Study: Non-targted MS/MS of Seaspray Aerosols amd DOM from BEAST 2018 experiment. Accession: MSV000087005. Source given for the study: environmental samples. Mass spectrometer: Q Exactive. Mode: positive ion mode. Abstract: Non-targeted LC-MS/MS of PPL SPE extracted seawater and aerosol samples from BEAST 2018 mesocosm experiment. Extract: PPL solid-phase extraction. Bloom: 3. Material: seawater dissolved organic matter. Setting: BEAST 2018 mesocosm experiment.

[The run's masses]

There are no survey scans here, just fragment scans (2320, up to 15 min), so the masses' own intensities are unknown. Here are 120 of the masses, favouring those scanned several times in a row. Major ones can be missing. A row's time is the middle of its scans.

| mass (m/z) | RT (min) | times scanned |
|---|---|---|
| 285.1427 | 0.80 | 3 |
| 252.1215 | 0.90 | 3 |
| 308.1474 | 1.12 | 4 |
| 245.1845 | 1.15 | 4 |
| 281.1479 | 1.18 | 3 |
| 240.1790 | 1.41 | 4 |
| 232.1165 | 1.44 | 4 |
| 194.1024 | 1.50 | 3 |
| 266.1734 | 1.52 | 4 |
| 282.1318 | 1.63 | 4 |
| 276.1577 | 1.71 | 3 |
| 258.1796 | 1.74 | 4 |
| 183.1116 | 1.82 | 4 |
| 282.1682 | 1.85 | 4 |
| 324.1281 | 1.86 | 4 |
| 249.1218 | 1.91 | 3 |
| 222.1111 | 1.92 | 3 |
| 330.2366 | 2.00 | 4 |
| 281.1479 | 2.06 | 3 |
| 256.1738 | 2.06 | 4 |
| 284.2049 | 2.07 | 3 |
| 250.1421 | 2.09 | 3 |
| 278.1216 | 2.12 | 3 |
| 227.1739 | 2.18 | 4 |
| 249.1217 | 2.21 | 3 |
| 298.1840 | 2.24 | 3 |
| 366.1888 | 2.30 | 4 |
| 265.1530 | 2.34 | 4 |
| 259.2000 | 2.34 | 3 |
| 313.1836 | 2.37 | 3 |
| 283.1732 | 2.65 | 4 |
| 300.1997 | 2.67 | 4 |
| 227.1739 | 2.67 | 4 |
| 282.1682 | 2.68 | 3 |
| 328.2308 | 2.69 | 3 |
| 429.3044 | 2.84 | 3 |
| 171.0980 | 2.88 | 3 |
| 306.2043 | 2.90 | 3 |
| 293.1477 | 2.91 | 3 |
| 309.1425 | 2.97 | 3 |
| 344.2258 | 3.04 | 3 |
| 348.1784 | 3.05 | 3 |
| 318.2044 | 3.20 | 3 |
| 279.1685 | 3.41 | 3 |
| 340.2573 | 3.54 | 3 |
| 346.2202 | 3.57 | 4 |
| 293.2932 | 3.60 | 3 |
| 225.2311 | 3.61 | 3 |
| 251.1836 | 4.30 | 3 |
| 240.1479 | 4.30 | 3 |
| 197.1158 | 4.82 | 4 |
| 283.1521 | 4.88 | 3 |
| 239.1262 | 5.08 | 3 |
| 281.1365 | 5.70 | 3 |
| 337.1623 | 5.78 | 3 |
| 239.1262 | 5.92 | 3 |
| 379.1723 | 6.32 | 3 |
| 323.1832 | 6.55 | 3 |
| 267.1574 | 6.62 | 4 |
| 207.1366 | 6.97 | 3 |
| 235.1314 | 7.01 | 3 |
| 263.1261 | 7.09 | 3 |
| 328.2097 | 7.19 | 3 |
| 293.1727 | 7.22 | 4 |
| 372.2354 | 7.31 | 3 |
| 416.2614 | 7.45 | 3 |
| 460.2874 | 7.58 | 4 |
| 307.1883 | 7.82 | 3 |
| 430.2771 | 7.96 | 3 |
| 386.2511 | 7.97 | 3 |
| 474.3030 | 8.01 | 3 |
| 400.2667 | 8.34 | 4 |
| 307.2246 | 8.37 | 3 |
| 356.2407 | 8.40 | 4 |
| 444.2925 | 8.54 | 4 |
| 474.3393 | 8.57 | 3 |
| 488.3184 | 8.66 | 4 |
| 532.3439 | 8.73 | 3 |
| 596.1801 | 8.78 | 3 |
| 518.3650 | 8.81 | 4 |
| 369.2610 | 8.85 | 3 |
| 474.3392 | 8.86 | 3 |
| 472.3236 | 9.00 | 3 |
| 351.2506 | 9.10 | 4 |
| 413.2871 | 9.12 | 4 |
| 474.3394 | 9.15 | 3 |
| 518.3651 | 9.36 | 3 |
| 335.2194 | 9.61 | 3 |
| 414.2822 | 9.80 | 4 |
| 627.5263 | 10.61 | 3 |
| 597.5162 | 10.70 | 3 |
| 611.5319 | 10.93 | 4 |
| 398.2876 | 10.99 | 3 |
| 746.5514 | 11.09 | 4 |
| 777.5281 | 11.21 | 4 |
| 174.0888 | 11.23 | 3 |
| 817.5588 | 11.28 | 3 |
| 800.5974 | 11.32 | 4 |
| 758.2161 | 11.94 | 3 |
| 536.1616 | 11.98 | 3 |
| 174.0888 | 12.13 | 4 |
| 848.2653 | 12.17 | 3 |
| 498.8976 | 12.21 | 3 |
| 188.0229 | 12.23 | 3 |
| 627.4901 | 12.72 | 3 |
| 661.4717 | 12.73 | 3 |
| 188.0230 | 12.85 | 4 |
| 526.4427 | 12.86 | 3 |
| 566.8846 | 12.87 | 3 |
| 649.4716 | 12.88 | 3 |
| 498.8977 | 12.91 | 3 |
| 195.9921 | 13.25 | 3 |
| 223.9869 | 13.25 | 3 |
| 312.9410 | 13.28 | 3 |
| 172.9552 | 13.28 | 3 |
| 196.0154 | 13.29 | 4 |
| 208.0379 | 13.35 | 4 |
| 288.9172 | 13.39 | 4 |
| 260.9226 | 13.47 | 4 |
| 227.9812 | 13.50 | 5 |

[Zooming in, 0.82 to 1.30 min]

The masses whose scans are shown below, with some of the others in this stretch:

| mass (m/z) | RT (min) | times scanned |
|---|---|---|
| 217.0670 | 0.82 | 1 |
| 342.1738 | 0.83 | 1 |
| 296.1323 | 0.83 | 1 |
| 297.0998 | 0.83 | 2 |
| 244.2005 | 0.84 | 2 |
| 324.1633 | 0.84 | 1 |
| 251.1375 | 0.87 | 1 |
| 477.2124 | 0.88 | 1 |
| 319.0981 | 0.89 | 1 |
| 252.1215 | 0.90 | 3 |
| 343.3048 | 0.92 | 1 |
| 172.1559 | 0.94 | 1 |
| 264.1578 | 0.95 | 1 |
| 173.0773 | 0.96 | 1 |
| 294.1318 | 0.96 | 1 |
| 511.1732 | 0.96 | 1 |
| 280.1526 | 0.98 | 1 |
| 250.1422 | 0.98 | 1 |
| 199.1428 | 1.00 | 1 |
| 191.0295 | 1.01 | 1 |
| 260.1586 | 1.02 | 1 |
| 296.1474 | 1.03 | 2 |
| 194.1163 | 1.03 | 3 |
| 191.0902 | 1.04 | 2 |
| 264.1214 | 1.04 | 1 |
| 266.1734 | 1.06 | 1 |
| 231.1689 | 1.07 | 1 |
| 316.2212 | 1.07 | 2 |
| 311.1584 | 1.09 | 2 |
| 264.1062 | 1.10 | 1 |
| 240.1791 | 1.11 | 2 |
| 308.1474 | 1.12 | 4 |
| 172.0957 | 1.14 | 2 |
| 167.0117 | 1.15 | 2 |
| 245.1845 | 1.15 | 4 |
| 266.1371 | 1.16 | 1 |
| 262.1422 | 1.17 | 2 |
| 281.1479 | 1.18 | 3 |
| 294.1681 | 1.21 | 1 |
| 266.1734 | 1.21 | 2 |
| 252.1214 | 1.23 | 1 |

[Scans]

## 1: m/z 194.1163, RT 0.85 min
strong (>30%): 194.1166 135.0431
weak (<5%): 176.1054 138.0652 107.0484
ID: Ion formula C11H16NO2+; adduct and structure open.
Peak assignments: m/z 107.0484 C7H7O+ loss of C4H9NO; m/z 135.0431 C8H7O2+ loss of C3H9N; m/z 176.1054 C11H14NO+ loss of H2O; m/z 194.1166 C11H16NO2+ (precursor)

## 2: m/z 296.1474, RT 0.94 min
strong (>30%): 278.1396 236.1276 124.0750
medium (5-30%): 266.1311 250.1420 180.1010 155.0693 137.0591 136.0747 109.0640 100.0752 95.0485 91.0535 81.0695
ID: Precursor loses CH2O2 to 250.1420, C2H4O2 to 236.1276. Low-mass fragments fit 155.0693 C8H11O3+, 137.0591 C8H9O2+, 136.0747 C8H10NO+, 124.0750 C7H10NO+, 109.0640 C7H9O+, 100.0752 C5H10NO+, 95.0485 C6H7O+, 91.0535 C7H7+, 81.0695 C6H9+. No confident formula. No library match.

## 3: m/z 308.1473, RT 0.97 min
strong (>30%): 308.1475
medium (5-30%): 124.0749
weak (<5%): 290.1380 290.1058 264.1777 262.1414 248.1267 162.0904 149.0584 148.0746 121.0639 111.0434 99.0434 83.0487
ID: Ion formula C16H22NO5+; adduct and structure open.
Peak assignments: m/z 83.0487 C5H7O+; m/z 99.0434 C5H7O2+; m/z 111.0434 C6H7O2+; m/z 121.0639 C8H9O+; m/z 124.0749 C7H10NO+; m/z 148.0746 C9H10NO+; m/z 149.0584 C9H9O2+; m/z 162.0904 C10H12NO+; m/z 248.1267 C14H18NO3+ loss of C2H4O2; m/z 262.1414 C15H20NO3+ loss of CH2O2; m/z 308.1475 C16H22NO5+ (precursor)

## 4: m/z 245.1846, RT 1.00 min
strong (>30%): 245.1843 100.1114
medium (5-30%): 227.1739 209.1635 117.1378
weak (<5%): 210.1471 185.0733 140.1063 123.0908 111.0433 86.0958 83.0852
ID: Ion C12H25N2O3+, likely [M+H]+ of C12H24N2O3; structure open.
Candidates for C12H24N2O3 [M+H]+, with the chance of each: 6-(6-aminohexylamino)-6-oxohexanoic acid, NCCCCCCNC(=O)CCCCC(=O)O (in silico) (0.22); none of these (0.78)
Peak assignments: m/z 83.0852 C6H11+; m/z 100.1114 C6H14N+; m/z 117.1378 C6H17N2+; m/z 123.0908 C7H11N2+; m/z 209.1635 C12H21N2O+ loss of 2 H2O; m/z 210.1471 C12H20NO2+ loss of H2O + NH3; m/z 227.1739 C12H23N2O2+ loss of H2O; m/z 245.1843 C12H25N2O3+ (precursor)

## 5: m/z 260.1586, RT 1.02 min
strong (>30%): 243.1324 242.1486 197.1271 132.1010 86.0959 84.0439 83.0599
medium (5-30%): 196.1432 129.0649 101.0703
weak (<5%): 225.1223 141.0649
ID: Ion C11H22N3O4+, likely [M+H]+ of C11H21N3O4; structure open.
Candidates for C11H21N3O4 [M+H]+, with the chance of each: Gln-Ile, CCC(C)C(NC(=O)C(N)CCC(N)=O)C(=O)O (0.10); Gln-Leu, CC(C)CC(NC(=O)C(N)CCC(N)=O)C(=O)O (0.06); none of these (0.84)
Peak assignments: m/z 83.0599 C4H7N2+; m/z 84.0439 C4H6NO+; m/z 86.0959 C5H12N+; m/z 101.0703 C4H9N2O+; m/z 129.0649 C5H9N2O2+; m/z 132.1010 C6H14NO2+; m/z 196.1432 C10H18N3O+ loss of CH2O2 + H2O; m/z 197.1271 C10H17N2O2+ loss of CH5NO2; m/z 225.1223 C11H17N2O3+ loss of H2O + NH3; m/z 242.1486 C11H20N3O3+ loss of H2O; m/z 243.1324 C11H19N2O4+ loss of NH3

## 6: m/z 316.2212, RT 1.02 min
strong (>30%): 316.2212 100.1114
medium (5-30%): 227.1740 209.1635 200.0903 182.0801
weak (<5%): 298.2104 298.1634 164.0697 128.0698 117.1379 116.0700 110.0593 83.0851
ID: Best ion formula, uncertain: C15H30N3O4+.
Peak assignments: m/z 100.1114 C6H14N+; m/z 110.0593 C6H8NO+; m/z 117.1379 C6H17N2+; m/z 164.0697 C9H10NO2+; m/z 200.0903 C9H14NO4+; m/z 209.1635 C12H21N2O+; m/z 227.1740 C12H23N2O2+ loss of C3H7NO2; m/z 298.2104 C15H28N3O3+ loss of H2O; m/z 316.2212 C15H30N3O4+ (precursor)

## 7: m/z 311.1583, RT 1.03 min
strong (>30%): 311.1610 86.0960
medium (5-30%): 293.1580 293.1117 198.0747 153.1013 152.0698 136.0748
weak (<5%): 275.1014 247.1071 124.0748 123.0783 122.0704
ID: Ion C15H23N2O5+, likely [M+H]+ of C15H22N2O5; structure open.
Candidates for C15H22N2O5 [M+H]+, with the chance of each: CC(C)CC(N)C(=O)NC(Cc1ccc(O)c(O)c1)C(=O)O (0.12); CCC(C)C(N)C(=O)NC(Cc1ccc(O)c(O)c1)C(=O)O (in silico) (0.05); none of these (0.83)
Peak assignments: m/z 86.0960 C5H12N+; m/z 136.0748 C8H10NO+; m/z 152.0698 C8H10NO2+; m/z 153.1013 C8H13N2O+; m/z 198.0747 C9H12NO4+; m/z 311.1610 C15H23N2O5+ (precursor)

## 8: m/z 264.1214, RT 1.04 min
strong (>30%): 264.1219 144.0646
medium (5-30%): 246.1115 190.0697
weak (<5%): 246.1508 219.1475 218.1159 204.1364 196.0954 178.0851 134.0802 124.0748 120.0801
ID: Ion C14H18NO4+, likely [M+H]+ of C14H17NO4; structure open.
Candidates for C14H17NO4 [M+H]+, with the chance of each: 2-morpholin-4-yl-4-oxo-4-phenylbutanoic acid, O=C(CC(C(=O)O)N1CCOCC1)c1ccccc1 (0.31); none of these (0.69)
Peak assignments: m/z 120.0801 C8H10N+; m/z 124.0748 C7H10NO+; m/z 144.0646 C6H10NO3+; m/z 178.0851 C10H12NO2+ loss of C4H6O2; m/z 246.1115 C14H16NO3+ loss of H2O; m/z 264.1219 C14H18NO4+ (precursor)

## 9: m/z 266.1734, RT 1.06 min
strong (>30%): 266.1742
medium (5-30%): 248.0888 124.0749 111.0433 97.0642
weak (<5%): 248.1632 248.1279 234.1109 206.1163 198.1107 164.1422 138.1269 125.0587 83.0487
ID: Ion formula C15H24NO3+; adduct and structure open.
Peak assignments: m/z 83.0487 C5H7O+; m/z 97.0642 C6H9O+; m/z 111.0433 C6H7O2+; m/z 124.0749 C7H10NO+; m/z 125.0587 C7H9O2+; m/z 138.1269 C9H16N+; m/z 164.1422 C11H18N+; m/z 198.1107 C10H16NO3+ loss of C5H8; m/z 206.1163 C12H16NO2+ loss of C3H8O; m/z 248.1632 C15H22NO2+ loss of H2O; m/z 266.1742 C15H24NO3+ (precursor)

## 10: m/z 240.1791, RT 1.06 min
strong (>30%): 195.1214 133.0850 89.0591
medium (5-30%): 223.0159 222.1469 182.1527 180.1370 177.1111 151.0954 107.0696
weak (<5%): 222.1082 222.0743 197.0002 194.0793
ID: Ion C10H26NO5+, likely [M+NH4]+ of C10H22O5; structure open. Likely class: Organooxygen compounds.
Candidates for C10H22O5 [M+NH4]+, with the chance of each: 3,6,9,12-Tetraoxatetradecan-1-ol, CCOCCOCCOCCOCCO (0.25); none of these (0.75)
Peak assignments: m/z 89.0591 C4H9O2+; m/z 107.0696 C4H11O3+; m/z 151.0954 C6H15O4+ loss of C4H11NO; m/z 177.1111 C8H17O4+; m/z 195.1214 C8H19O5+ loss of C2H7N

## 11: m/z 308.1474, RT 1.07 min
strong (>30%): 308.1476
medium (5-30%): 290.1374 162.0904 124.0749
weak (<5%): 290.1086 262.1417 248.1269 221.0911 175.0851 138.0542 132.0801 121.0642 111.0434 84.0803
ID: Ion formula C16H22NO5+; adduct and structure open.
Peak assignments: m/z 84.0803 C5H10N+; m/z 111.0434 C6H7O2+; m/z 121.0642 C8H9O+; m/z 124.0749 C7H10NO+; m/z 132.0801 C9H10N+; m/z 138.0542 C7H8NO2+; m/z 162.0904 C10H12NO+; m/z 248.1269 C14H18NO3+ loss of C2H4O2; m/z 262.1417 C15H20NO3+ loss of CH2O2; m/z 290.1374 C16H20NO4+ loss of H2O; m/z 308.1476 C16H22NO5+ (precursor)

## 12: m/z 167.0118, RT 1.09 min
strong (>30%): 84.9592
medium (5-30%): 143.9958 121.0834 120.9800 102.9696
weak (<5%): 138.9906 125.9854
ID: Likely inorganic or metal-containing ion.

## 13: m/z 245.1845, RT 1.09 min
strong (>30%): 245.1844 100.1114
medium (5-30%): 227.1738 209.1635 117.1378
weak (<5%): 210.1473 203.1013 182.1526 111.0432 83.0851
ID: Ion C12H25N2O3+, likely [M+H]+ of C12H24N2O3; structure open.
Candidates for C12H24N2O3 [M+H]+, with the chance of each: 6-(6-aminohexylamino)-6-oxohexanoic acid, NCCCCCCNC(=O)CCCCC(=O)O (in silico) (0.22); none of these (0.78)
Peak assignments: m/z 83.0851 C6H11+; m/z 100.1114 C6H14N+; m/z 117.1378 C6H17N2+; m/z 209.1635 C12H21N2O+ loss of 2 H2O; m/z 210.1473 C12H20NO2+ loss of H2O + NH3; m/z 227.1738 C12H23N2O2+ loss of H2O; m/z 245.1844 C12H25N2O3+ (precursor)

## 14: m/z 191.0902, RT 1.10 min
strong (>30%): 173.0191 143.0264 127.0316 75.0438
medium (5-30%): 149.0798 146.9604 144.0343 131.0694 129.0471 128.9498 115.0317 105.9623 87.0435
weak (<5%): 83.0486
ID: Best ion formula, uncertain: C8H15O5+.

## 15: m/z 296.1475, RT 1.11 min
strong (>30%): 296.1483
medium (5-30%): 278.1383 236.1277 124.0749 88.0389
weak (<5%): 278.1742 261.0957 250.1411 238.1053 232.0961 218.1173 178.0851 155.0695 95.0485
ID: Ion formula C15H22NO5+; adduct and structure open.
Peak assignments: m/z 88.0389 C3H6NO2+; m/z 95.0485 C6H7O+; m/z 124.0749 C7H10NO+; m/z 155.0695 C8H11O3+; m/z 178.0851 C10H12NO2+; m/z 232.0961 C13H14NO3+; m/z 238.1053 C12H16NO4+ loss of C3H6O; m/z 296.1483 C15H22NO5+ (precursor)

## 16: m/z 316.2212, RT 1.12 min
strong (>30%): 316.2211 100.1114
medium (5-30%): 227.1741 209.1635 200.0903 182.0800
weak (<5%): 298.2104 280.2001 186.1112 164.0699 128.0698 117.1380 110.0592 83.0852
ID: Best ion formula, uncertain: C15H30N3O4+.
Peak assignments: m/z 100.1114 C6H14N+; m/z 110.0592 C6H8NO+; m/z 117.1380 C6H17N2+; m/z 164.0699 C9H10NO2+; m/z 186.1112 C9H16NO3+; m/z 200.0903 C9H14NO4+; m/z 209.1635 C12H21N2O+; m/z 227.1741 C12H23N2O2+ loss of C3H7NO2; m/z 298.2104 C15H28N3O3+ loss of H2O; m/z 316.2211 C15H30N3O4+ (precursor)

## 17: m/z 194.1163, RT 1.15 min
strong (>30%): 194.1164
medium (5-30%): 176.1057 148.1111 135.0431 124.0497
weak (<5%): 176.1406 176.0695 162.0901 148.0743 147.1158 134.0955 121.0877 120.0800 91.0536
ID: Ion C11H16NO2+, likely [M+H]+ of C11H15NO2; structure open.
Peak assignments: m/z 91.0536 C7H7+; m/z 120.0800 C8H10N+ loss of C3H6O2; m/z 121.0877 C8H11N+•; m/z 134.0955 C9H12N+ loss of C2H4O2; m/z 135.0431 C8H7O2+ loss of C3H9N; m/z 148.0743 C9H10NO+ loss of C2H6O; m/z 148.1111 C10H14N+ loss of CH2O2; m/z 162.0901 C10H12NO+ loss of CH4O; m/z 176.1057 C11H14NO+ loss of H2O; m/z 194.1164 C11H16NO2+ (precursor)

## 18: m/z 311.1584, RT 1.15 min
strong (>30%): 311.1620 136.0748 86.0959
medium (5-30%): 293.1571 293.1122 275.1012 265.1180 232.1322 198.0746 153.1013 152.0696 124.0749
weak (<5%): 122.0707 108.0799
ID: Ranked ion formulas (unconfirmed): C15H23N2O5+, score 0.51. The first would be C15H22N2O5 as [M+H]+. Under C15H23N2O5+: assigned product ions: 232.1322 C14H18NO2+, 198.0746 C9H12NO4+, 153.1013 C8H13N2O+, 152.0696 C8H10NO2+, 136.0748 C8H10NO+, 124.0749 C7H10NO+, 108.0799 C7H10N+, 86.0959 C5H12N+. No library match.

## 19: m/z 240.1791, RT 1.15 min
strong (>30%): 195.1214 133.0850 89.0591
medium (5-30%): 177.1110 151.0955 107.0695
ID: [M+NH4]+ of C10H22O5, probably 3,6,9,12-Tetraoxatetradecan-1-ol, CCOCCOCCOCCOCCO.
Candidates for C10H22O5 [M+NH4]+, with the chance of each: 3,6,9,12-Tetraoxatetradecan-1-ol, CCOCCOCCOCCOCCO (0.73); none of these (0.27)
Peak assignments: m/z 89.0591 C4H9O2+; m/z 107.0695 C4H11O3+ from *OCCOCCO; m/z 151.0955 C6H15O4+ from *OCCOCCOCCO; m/z 177.1110 C8H17O4+; m/z 195.1214 C8H19O5+ loss of C2H7N

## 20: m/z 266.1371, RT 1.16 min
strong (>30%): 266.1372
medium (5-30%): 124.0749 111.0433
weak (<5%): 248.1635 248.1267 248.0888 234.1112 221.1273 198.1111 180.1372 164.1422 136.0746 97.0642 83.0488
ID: Ion formula C14H20NO4+; adduct and structure open.
Peak assignments: m/z 83.0488 C5H7O+; m/z 97.0642 C6H9O+; m/z 111.0433 C6H7O2+; m/z 124.0749 C7H10NO+; m/z 136.0746 C8H10NO+; m/z 164.1422 C11H18N+; m/z 180.1372 C11H18NO+ loss of C3H2O3; m/z 198.1111 C10H16NO3+ loss of C4H4O; m/z 234.1112 C13H16NO3+ loss of CH4O; m/z 248.1267 C14H18NO3+ loss of H2O; m/z 266.1372 C14H20NO4+ (precursor)

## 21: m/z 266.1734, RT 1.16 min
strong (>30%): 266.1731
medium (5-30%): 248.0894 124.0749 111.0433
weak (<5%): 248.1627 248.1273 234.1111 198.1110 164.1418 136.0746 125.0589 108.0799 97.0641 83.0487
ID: Ion formula C15H24NO3+; adduct and structure open.
Peak assignments: m/z 83.0487 C5H7O+; m/z 97.0641 C6H9O+; m/z 108.0799 C7H10N+; m/z 111.0433 C6H7O2+; m/z 124.0749 C7H10NO+; m/z 125.0589 C7H9O2+; m/z 136.0746 C8H10NO+; m/z 164.1418 C11H18N+; m/z 198.1110 C10H16NO3+ loss of C5H8; m/z 248.1627 C15H22NO2+ loss of H2O; m/z 266.1731 C15H24NO3+ (precursor)

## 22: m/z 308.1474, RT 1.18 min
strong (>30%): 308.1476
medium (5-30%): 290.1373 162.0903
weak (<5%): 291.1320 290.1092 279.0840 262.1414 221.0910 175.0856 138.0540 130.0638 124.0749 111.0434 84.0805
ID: Ion formula C16H22NO5+; adduct and structure open.
Peak assignments: m/z 84.0805 C5H10N+; m/z 111.0434 C6H7O2+; m/z 124.0749 C7H10NO+; m/z 130.0638 C9H8N+; m/z 138.0540 C7H8NO2+; m/z 162.0903 C10H12NO+; m/z 262.1414 C15H20NO3+ loss of CH2O2; m/z 290.1373 C16H20NO4+ loss of H2O; m/z 308.1476 C16H22NO5+ (precursor)

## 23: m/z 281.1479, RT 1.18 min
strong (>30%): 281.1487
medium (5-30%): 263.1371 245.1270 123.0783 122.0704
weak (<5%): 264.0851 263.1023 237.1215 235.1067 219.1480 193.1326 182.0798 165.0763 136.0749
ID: Ion formula C14H21N2O4+; adduct and structure open.
Peak assignments: m/z 136.0749 C8H10NO+; m/z 182.0798 C9H12NO3+ loss of C5H9NO; m/z 193.1326 C11H17N2O+ loss of C3H4O3; m/z 219.1480 C13H19N2O+ loss of CH2O3; m/z 235.1067 C12H15N2O3+ loss of C2H6O; m/z 237.1215 C12H17N2O3+ loss of C2H4O; m/z 245.1270 C14H17N2O2+ loss of 2 H2O; m/z 263.1371 C14H19N2O3+ loss of H2O; m/z 281.1487 C14H21N2O4+ (precursor)

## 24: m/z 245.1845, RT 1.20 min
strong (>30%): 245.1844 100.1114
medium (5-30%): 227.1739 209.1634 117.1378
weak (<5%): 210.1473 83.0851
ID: Ion C12H25N2O3+, likely [M+H]+ of C12H24N2O3; structure open.
Candidates for C12H24N2O3 [M+H]+, with the chance of each: 6-(6-aminohexylamino)-6-oxohexanoic acid, NCCCCCCNC(=O)CCCCC(=O)O (in silico) (0.22); none of these (0.78)
Peak assignments: m/z 83.0851 C6H11+; m/z 100.1114 C6H14N+; m/z 117.1378 C6H17N2+; m/z 209.1634 C12H21N2O+ loss of 2 H2O; m/z 227.1739 C12H23N2O2+ loss of H2O; m/z 245.1844 C12H25N2O3+ (precursor)

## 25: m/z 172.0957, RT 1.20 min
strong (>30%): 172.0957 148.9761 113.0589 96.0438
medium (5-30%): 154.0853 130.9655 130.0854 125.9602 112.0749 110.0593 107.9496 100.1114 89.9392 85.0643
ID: Best ion formula, uncertain: C8H14NO3+. Much of the strong signal is not assigned to this ion.

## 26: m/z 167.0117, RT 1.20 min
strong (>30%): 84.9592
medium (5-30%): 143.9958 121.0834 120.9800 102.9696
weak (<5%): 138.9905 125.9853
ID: Likely inorganic or metal-containing ion.

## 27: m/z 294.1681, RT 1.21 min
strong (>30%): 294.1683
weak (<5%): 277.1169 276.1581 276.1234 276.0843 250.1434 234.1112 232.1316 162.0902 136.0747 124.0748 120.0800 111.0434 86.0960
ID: Ion formula C16H24NO4+; adduct and structure open.
Peak assignments: m/z 86.0960 C5H12N+; m/z 111.0434 C6H7O2+; m/z 120.0800 C8H10N+; m/z 124.0748 C7H10NO+; m/z 136.0747 C8H10NO+; m/z 162.0902 C10H12NO+; m/z 232.1316 C14H18NO2+ loss of C2H6O2; m/z 234.1112 C13H16NO3+ loss of C3H8O; m/z 276.1581 C16H22NO3+ loss of H2O; m/z 294.1683 C16H24NO4+ (precursor)

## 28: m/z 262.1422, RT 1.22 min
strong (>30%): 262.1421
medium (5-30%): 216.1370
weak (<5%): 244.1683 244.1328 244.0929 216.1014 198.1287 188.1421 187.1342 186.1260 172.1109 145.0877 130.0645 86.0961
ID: Ion formula C15H20NO3+; adduct and structure open.
Peak assignments: m/z 86.0961 C5H12N+; m/z 130.0645 C9H8N+; m/z 172.1109 C12H14N+ loss of C3H6O3; m/z 186.1260 C13H16N+ loss of C2H4O3; m/z 188.1421 C13H18N+ loss of C2H2O3; m/z 216.1014 C13H14NO2+ loss of C2H6O; m/z 216.1370 C14H18NO+ loss of CH2O2; m/z 262.1421 C15H20NO3+ (precursor)

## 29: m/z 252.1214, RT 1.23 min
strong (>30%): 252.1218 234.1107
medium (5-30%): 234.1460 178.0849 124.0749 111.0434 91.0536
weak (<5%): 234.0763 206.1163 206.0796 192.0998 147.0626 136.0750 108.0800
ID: Ion formula C13H18NO4+; adduct and structure open.
Peak assignments: m/z 91.0536 C7H7+; m/z 108.0800 C7H10N+; m/z 111.0434 C6H7O2+; m/z 124.0749 C7H10NO+; m/z 136.0750 C8H10NO+; m/z 178.0849 C10H12NO2+ loss of C3H6O2; m/z 192.0998 C11H14NO2+ loss of C2H4O2; m/z 206.0796 C11H12NO3+ loss of C2H6O; m/z 206.1163 C12H16NO2+ loss of CH2O2; m/z 234.1107 C13H16NO3+ loss of H2O; m/z 252.1218 C13H18NO4+ (precursor)

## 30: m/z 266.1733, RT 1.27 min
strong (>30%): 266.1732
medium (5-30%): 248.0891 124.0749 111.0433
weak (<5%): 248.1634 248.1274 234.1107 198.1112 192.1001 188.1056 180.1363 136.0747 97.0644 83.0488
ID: Ion formula C15H24NO3+; adduct and structure open.
Peak assignments: m/z 83.0488 C5H7O+; m/z 97.0644 C6H9O+; m/z 111.0433 C6H7O2+; m/z 124.0749 C7H10NO+; m/z 136.0747 C8H10NO+; m/z 180.1363 C11H18NO+ loss of C4H6O2; m/z 188.1056 C12H14NO+; m/z 192.1001 C11H14NO2+ loss of C4H10O; m/z 198.1112 C10H16NO3+ loss of C5H8; m/z 248.1634 C15H22NO2+ loss of H2O; m/z 266.1732 C15H24NO3+ (precursor)

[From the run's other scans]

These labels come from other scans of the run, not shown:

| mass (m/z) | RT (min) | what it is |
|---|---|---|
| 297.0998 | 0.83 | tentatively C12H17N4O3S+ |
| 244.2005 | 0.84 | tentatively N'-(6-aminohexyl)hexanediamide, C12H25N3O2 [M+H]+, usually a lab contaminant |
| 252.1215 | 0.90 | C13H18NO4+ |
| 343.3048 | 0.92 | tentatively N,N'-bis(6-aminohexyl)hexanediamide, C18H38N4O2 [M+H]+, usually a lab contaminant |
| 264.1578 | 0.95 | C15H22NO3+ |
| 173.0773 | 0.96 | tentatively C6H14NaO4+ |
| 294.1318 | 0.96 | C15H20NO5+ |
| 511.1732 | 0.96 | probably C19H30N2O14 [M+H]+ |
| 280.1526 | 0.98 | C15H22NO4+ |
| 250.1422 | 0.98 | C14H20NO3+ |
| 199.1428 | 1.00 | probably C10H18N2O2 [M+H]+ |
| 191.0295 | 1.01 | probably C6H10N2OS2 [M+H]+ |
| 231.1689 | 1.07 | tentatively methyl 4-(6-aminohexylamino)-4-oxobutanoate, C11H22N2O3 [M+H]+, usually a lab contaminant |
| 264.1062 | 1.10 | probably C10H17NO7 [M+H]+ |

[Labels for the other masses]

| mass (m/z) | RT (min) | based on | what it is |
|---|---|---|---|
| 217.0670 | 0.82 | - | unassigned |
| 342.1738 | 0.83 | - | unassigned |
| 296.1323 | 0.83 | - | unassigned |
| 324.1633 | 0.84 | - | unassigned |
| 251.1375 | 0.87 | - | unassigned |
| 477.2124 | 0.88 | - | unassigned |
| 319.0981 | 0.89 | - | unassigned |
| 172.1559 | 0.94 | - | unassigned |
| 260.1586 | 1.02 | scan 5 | probably C11H21N3O4 [M+H]+ |
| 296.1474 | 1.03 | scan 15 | C15H22NO5+ |
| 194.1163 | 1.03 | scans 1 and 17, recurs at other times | probably C11H15NO2 [M+H]+ (perhaps background, or a peak's tail) |
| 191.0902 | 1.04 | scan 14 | tentatively C8H15O5+ |
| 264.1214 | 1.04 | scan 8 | probably C14H17NO4 [M+H]+ |
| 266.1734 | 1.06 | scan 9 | C15H24NO3+ |
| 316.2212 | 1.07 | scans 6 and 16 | tentatively C15H30N3O4+ |
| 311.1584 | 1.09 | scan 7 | probably C15H22N2O5 [M+H]+ |
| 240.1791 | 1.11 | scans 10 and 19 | likely 3,6,9,12-Tetraoxatetradecan-1-ol, C10H22O5 [M+NH4]+, usually a lab contaminant |
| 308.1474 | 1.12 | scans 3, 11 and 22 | C16H22NO5+ |
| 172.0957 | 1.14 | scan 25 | tentatively C8H14NO3+ (the spectrum may be mixed) |
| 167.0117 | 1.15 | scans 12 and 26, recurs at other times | probably an inorganic or metal-containing ion (perhaps background, or a peak's tail) |
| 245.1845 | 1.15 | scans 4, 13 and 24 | probably C12H24N2O3 [M+H]+ |
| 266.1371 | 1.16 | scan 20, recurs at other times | C14H20NO4+ (perhaps background, or a peak's tail) |
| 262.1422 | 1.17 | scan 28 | C15H20NO3+ |
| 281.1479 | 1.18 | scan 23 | C14H21N2O4+ |
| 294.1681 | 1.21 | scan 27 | C16H24NO4+ |
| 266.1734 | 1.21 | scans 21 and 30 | C15H24NO3+ |
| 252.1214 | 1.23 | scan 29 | C13H18NO4+ |